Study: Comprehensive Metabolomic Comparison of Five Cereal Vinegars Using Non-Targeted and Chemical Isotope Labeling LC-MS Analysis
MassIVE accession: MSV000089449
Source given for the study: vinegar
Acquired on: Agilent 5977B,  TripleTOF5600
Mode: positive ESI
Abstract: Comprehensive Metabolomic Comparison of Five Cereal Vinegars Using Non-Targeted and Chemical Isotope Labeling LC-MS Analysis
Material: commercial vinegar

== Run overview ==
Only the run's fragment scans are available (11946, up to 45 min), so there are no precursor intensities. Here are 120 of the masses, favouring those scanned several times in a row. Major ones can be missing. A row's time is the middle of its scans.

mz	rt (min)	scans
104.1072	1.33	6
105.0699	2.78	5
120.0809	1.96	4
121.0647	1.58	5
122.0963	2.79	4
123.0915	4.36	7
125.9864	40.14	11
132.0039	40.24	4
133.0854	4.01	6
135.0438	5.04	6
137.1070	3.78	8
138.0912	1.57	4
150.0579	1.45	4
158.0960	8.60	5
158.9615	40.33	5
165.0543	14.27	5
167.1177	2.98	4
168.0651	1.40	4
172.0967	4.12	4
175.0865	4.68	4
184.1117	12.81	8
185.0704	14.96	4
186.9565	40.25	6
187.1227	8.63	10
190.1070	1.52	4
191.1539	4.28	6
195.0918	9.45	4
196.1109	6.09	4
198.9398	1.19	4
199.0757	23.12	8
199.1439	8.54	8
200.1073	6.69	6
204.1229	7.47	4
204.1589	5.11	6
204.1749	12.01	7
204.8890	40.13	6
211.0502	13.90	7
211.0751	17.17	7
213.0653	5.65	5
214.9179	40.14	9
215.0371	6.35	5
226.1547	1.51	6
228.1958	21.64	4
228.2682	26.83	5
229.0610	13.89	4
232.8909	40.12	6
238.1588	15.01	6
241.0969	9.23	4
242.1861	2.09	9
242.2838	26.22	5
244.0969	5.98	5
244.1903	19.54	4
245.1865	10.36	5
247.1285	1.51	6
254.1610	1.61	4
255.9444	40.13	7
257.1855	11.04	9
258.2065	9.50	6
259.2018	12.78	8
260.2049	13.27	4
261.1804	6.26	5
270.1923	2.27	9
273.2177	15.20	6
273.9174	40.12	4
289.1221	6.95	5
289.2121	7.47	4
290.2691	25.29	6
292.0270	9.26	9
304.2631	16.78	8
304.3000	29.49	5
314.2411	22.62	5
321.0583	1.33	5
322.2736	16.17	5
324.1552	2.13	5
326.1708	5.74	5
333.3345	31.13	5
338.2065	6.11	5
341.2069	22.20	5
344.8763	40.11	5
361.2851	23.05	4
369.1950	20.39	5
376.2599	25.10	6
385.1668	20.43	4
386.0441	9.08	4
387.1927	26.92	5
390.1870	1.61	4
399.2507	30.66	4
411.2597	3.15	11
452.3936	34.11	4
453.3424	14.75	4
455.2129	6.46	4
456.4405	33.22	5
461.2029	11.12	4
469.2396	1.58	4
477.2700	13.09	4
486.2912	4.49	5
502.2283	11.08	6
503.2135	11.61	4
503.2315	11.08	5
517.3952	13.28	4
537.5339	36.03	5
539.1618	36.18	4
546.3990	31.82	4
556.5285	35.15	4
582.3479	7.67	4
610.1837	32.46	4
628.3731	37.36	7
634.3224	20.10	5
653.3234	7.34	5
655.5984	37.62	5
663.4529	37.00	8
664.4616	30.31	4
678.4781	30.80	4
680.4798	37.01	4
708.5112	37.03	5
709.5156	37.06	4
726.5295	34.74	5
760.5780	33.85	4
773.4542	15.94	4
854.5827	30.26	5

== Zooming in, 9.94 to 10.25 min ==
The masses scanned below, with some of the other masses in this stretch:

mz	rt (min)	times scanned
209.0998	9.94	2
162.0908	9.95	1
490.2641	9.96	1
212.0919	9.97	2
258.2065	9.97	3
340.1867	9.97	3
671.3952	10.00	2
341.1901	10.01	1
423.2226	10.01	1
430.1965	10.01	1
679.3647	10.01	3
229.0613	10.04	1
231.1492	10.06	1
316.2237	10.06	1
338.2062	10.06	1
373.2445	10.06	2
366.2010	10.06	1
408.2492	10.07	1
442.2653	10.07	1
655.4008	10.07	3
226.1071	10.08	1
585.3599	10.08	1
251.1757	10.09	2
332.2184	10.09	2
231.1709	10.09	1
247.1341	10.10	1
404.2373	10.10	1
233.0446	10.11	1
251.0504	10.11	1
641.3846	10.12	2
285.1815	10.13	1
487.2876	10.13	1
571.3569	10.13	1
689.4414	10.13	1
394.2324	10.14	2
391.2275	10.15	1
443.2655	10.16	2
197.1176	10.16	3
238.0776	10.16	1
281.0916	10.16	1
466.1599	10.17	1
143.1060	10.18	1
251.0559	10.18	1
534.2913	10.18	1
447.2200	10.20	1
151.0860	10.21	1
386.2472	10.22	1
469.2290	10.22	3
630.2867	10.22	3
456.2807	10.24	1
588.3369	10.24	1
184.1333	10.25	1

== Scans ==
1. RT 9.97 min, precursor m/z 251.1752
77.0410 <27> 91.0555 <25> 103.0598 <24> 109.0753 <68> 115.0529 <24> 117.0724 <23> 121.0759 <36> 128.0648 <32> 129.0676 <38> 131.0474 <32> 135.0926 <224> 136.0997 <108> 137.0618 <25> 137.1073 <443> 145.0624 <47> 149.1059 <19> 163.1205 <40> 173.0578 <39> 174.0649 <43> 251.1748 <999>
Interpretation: Fragments with one fitting formula: 137.1073 C8H13N2+, 121.0759 C7H9N2+, 91.0555 C7H7+. Formula candidates: C14H23N2O2+ 0.37.

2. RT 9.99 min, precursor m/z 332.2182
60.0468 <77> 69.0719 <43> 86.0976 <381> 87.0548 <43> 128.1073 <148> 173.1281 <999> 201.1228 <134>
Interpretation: Likely formula C15H29N3O5 ([M+H]+, ion C15H30N3O5+). Class: Carboxylic acids and derivatives.
Structure candidates for C15H29N3O5 [M+H]+, most likely first: Ser-Ile-Ile, CCC(C)C(NC(=O)C(NC(=O)C(N)CO)C(C)CC)C(=O)O (16%) | Ser-Ile-Leu, CCC(C)C(NC(=O)C(N)CO)C(=O)NC(CC(C)C)C(=O)O (10%) | Ser-Leu-Leu, CC(C)CC(NC(=O)C(CC(C)C)NC(=O)C(N)CO)C(=O)O (4%) | Ser-Leu-Ile, CCC(C)C(NC(=O)C(CC(C)C)NC(=O)C(N)CO)C(=O)O (4%) | none of these (66%)
Annotated peaks: 86.0976: C5H12N+ | 87.0548: C3H7N2O+ | 128.1073: C7H14NO+ | 173.1281: C8H17N2O2+ | 201.1228: C9H17N2O3+

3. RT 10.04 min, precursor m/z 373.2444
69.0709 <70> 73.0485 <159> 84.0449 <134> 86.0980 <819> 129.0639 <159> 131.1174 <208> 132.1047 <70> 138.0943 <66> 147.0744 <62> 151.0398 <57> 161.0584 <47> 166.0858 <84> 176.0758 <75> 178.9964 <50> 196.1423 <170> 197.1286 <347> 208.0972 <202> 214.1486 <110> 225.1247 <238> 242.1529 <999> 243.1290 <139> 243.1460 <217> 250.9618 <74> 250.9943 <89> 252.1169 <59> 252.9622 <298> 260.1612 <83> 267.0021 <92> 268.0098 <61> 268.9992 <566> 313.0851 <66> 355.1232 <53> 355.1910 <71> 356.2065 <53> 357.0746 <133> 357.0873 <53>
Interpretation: Ion formula probably C17H33N4O5+.

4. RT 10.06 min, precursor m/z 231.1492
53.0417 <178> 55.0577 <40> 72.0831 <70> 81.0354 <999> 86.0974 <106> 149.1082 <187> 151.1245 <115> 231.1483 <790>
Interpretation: Ion formula probably C14H19N2O+. A better scan would help confirm this.

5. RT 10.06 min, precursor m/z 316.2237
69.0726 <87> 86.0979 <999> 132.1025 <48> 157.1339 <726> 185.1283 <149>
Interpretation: Likely formula C15H29N3O4 ([M+H]+, ion C15H30N3O4+). Much of the strong signal is not assigned to this ion.

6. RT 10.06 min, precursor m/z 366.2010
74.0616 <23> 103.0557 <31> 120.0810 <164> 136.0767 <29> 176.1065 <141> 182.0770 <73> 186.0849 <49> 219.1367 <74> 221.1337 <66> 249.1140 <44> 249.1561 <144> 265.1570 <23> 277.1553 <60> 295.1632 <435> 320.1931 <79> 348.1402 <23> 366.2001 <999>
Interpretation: Fragments with one fitting formula: 136.0767 C8H10NO+, 120.0810 C8H10N+. Commonly read as 120.0810 (phenylalanine immonium), though other structures fit.

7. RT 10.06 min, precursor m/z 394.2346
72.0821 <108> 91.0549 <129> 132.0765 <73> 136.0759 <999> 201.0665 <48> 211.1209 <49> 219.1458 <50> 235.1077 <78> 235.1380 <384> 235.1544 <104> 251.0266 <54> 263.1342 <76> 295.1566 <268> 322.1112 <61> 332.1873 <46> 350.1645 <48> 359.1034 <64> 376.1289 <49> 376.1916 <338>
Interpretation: Likely formula C20H31N3O5 ([M+H]+, ion C20H32N3O5+). A better scan would help confirm this.
Annotated peaks: 72.0821: C4H10N+ | 91.0549: C7H7+ | 132.0765: C4H10N3O2+ | 136.0759: C8H10NO+ | 201.0665: C11H9N2O2+ | 235.1077: C12H15N2O3+ | 235.1544: C11H23O5+ | 332.1873: C19H26NO4+ loss of CH6N2O

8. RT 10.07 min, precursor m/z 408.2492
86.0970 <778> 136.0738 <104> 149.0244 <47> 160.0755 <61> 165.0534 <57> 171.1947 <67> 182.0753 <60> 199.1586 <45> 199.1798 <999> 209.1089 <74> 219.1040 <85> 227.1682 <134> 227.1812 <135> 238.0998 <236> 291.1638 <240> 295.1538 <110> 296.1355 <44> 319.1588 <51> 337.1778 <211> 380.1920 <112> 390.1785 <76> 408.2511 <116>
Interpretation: Tentatively Ile-Ile-Tyr, CCC(C)C(N)C(=O)NC(C(=O)NC(Cc1ccc(O)cc1)C(=O)O)C(C)CC or a related isomer (C21H33N3O5, [M+H]+).
Structure candidates for C21H33N3O5 [M+H]+, most likely first: Ile-Ile-Tyr, CCC(C)C(N)C(=O)NC(C(=O)NC(Cc1ccc(O)cc1)C(=O)O)C(C)CC (11%) | Ile-Leu-Tyr, CCC(C)C(N)C(=O)NC(CC(C)C)C(=O)NC(Cc1ccc(O)cc1)C(=O)O (9%) | Leu-Ile-Tyr, CCC(C)C(NC(=O)C(N)CC(C)C)C(=O)NC(Cc1ccc(O)cc1)C(=O)O (8%) | Leu-Leu-Tyr, CC(C)CC(N)C(=O)NC(CC(C)C)C(=O)NC(Cc1ccc(O)cc1)C(=O)O (7%) | none of these (65%)
Annotated peaks: 86.0970: C5H12N+ | 149.0244: C8H5O3+ | 160.0755: C10H10NO+ | 199.1798: C11H23N2O+ | 209.1089: C14H13N2+ | 227.1682: C16H21N+• | 227.1812: C17H23+ | 291.1638: C20H21NO+• | 295.1538: C16H23O5+ | 337.1778: C17H25N2O5+ loss of C4H9N | 408.2511: C21H34N3O5+ precursor

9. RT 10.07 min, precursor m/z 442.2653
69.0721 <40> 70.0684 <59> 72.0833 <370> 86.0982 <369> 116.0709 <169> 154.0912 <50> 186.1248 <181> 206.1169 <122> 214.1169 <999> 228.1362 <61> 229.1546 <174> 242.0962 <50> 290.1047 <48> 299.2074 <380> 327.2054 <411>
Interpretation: Likely formula C20H35N5O6 ([M+H]+, ion C20H36N5O6+).

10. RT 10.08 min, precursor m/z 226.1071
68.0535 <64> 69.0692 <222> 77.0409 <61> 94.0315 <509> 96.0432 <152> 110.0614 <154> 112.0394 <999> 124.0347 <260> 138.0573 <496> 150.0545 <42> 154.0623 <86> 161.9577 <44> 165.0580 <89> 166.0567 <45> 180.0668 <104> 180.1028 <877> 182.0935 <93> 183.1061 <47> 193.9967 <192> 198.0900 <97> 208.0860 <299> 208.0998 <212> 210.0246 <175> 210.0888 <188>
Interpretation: Likely formula C11H15NO4 ([M+H]+, ion C11H16NO4+). A better scan would help confirm this.
Annotated peaks: 69.0692: C5H9+ | 110.0614: C6H8NO+ | 112.0394: C5H6NO2+ | 150.0545: C8H8NO2+ loss of C3H8O2 | 180.0668: C9H10NO3+ loss of C2H6O | 180.1028: C10H14NO2+ loss of CH2O2 | 210.0888: C11H14O4+•

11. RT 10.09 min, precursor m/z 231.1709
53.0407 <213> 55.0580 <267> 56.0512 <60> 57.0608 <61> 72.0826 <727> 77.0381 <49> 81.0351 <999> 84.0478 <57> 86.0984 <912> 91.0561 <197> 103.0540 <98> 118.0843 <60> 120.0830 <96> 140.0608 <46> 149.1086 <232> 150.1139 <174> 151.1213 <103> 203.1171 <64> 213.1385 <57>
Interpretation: Ion formula probably C11H23N2O3+. A better scan would help confirm this. Much of the strong signal is not assigned to this ion.

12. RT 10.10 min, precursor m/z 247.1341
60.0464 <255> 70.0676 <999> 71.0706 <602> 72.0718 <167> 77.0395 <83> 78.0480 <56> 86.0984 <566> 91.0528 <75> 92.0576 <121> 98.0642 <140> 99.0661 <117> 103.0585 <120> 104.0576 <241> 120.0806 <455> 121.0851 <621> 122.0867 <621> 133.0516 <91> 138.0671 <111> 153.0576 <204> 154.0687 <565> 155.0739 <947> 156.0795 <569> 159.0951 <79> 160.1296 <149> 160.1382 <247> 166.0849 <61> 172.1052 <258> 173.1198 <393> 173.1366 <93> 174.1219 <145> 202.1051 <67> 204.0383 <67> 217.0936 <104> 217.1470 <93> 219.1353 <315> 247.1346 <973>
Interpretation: Fragments with one fitting formula: 121.0851 C5H13O3+, 99.0661 C3H7N4+, 77.0395 C6H5+.

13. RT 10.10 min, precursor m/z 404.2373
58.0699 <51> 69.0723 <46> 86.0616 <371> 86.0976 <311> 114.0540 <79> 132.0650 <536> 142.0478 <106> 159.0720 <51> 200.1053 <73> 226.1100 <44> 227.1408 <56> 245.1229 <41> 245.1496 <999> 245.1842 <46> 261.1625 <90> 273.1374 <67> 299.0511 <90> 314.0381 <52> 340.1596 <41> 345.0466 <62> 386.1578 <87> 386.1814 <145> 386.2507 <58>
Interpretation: Fragments with one fitting formula: 132.0650 C5H10NO3+, 86.0976 C5H12N+. Commonly read as 86.0976 (leucine or isoleucine immonium), though other structures fit.

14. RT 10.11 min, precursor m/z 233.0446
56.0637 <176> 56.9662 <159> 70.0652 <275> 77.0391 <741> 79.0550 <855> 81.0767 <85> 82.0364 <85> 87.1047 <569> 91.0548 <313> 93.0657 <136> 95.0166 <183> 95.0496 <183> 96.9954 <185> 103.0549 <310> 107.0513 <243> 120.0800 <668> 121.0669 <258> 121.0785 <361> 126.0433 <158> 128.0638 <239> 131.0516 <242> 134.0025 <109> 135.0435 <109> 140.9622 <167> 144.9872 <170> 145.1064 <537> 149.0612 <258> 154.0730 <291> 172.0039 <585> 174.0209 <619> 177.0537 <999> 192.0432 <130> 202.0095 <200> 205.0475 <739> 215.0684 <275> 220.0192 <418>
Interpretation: Fragments with one fitting formula: 103.0549 C8H7+, 91.0548 C7H7+, 79.0550 C6H7+, 77.0391 C6H5+, 70.0652 C4H8N+. Commonly read as 91.0548 (benzyl or tropylium), 70.0652 (proline immonium), though other structures fit.

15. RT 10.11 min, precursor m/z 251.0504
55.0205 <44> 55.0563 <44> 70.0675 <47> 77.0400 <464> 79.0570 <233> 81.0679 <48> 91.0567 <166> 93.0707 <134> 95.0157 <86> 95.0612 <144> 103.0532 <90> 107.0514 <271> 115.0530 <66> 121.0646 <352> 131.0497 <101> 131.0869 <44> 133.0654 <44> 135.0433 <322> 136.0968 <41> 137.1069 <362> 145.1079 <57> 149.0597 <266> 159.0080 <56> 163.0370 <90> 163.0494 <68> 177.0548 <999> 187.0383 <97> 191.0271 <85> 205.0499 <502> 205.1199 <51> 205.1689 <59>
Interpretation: Fragments with one fitting formula: 95.0612 C5H7N2+, 93.0707 C7H9+.

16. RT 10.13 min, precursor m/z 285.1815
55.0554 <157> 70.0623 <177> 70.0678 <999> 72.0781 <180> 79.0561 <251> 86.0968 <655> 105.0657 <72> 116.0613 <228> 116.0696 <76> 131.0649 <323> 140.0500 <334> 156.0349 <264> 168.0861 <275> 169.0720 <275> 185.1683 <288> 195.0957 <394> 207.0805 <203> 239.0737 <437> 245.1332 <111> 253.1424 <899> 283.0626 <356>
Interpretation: Ion formula probably C14H25N2O4+. Another ion of the same compound would help confirm this.

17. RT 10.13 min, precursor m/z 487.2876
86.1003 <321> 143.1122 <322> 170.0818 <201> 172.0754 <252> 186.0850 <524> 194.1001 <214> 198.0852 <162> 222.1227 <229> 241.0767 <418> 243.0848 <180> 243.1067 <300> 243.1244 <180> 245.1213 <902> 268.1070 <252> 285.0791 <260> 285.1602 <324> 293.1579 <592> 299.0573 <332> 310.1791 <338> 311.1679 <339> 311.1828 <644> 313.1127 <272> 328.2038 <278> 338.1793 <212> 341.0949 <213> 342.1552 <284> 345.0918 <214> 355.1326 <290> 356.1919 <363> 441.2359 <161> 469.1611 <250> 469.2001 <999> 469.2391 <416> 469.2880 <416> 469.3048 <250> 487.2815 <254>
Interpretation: No annotation.

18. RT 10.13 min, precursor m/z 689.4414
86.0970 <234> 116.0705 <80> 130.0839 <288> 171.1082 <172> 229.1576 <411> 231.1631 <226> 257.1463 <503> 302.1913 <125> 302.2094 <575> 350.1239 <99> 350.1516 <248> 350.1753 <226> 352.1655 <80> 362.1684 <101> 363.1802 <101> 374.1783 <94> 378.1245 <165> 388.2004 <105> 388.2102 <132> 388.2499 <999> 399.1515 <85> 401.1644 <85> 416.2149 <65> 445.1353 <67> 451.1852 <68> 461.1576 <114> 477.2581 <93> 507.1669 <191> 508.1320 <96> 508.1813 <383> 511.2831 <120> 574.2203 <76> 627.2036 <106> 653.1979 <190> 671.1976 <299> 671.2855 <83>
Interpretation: Fragments with one fitting formula: 116.0705 C5H10NO2+, 86.0970 C5H12N+. Commonly read as 86.0970 (leucine or isoleucine immonium), though other structures fit.

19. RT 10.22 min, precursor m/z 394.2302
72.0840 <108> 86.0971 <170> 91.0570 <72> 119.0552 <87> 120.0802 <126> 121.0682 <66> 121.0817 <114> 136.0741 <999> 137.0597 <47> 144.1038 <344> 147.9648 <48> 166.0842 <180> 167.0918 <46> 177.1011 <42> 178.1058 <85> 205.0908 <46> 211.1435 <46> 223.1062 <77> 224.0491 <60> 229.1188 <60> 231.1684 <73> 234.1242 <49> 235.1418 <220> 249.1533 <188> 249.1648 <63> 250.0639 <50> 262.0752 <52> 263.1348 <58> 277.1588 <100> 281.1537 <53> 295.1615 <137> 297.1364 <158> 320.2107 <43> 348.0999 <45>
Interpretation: Likely formula C20H31N3O5 ([M+H]+, ion C20H32N3O5+). A better scan would help confirm this.
Annotated peaks: 86.0971: C5H12N+ | 120.0802: C8H10N+ | 137.0597: C8H9O2+ | 167.0918: C6H15O5+ | 211.1435: C11H19N2O2+ | 229.1188: C10H17N2O4+ | 234.1242: C12H16N3O2+ | 249.1533: C18H19N+• | 249.1648: C19H21+ | 281.1537: C19H21O2+ | 297.1364: C18H19NO3+•

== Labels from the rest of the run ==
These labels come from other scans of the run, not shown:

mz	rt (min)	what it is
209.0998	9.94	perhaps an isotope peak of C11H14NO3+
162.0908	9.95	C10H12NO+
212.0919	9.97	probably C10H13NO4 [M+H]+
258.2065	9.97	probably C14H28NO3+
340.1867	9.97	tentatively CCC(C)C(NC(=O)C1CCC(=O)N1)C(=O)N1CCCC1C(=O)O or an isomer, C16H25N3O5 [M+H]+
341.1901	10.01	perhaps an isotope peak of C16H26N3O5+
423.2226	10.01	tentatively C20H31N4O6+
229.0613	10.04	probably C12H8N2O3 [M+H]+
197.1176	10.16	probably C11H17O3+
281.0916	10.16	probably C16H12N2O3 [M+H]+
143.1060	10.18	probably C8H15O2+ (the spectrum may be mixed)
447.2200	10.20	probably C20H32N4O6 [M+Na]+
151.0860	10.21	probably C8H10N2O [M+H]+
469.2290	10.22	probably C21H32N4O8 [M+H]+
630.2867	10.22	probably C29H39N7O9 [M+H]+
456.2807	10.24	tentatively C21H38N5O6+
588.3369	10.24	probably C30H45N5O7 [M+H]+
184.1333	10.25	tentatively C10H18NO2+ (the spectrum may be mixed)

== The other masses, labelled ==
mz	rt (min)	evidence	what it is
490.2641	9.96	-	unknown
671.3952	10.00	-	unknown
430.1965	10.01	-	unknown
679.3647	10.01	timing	probably [2M+H]+ of the molecule that gives 340.1867 (tentatively CCC(C)C(NC(=O)C1CCC(=O)N1)C(=O)N1CCCC1C(=O)O or an isomer)
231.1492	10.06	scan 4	tentatively C14H19N2O+
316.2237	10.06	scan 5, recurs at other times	probably C15H29N3O4 [M+H]+ (the spectrum may be mixed) (perhaps background, or a peak's tail)
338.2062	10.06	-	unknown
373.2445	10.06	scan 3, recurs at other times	tentatively C17H33N4O5+ (perhaps background, or a peak's tail)
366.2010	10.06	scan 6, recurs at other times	unknown (perhaps background, or a peak's tail)
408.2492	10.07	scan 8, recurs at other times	tentatively Ile-Ile-Tyr or an isomer, C21H33N3O5 [M+H]+ (perhaps background, or a peak's tail)
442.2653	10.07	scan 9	probably C20H35N5O6 [M+H]+
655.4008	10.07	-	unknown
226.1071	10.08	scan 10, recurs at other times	probably C11H15NO4 [M+H]+ (perhaps background, or a peak's tail)
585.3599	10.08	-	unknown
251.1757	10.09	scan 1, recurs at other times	unknown (perhaps background, or a peak's tail)
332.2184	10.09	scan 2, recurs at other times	probably C15H29N3O5 [M+H]+ (perhaps background, or a peak's tail)
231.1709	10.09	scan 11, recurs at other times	tentatively C11H23N2O3+ (the spectrum may be mixed) (perhaps background, or a peak's tail)
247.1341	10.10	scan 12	unknown
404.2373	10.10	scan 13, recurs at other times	unknown (perhaps background, or a peak's tail)
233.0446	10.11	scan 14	unknown
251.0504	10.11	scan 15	unknown
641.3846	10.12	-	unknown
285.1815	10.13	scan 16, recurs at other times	tentatively C14H25N2O4+ (perhaps background, or a peak's tail)
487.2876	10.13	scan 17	unknown
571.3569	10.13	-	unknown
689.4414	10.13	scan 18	unknown
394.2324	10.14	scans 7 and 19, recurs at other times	probably C20H31N3O5 [M+H]+ (perhaps background, or a peak's tail)
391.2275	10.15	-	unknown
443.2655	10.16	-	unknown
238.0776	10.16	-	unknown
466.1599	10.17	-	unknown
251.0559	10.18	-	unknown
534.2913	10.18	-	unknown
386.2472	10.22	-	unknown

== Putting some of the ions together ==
- At 9.97 min, 2 masses probably come from one molecule, tentatively CCC(C)C(NC(=O)C1CCC(=O)N1)C(=O)N1CCCC1C(=O)O or an isomer (C16H25N3O5): 340.1867 [M+H]+ and 679.3647 [2M+H]+.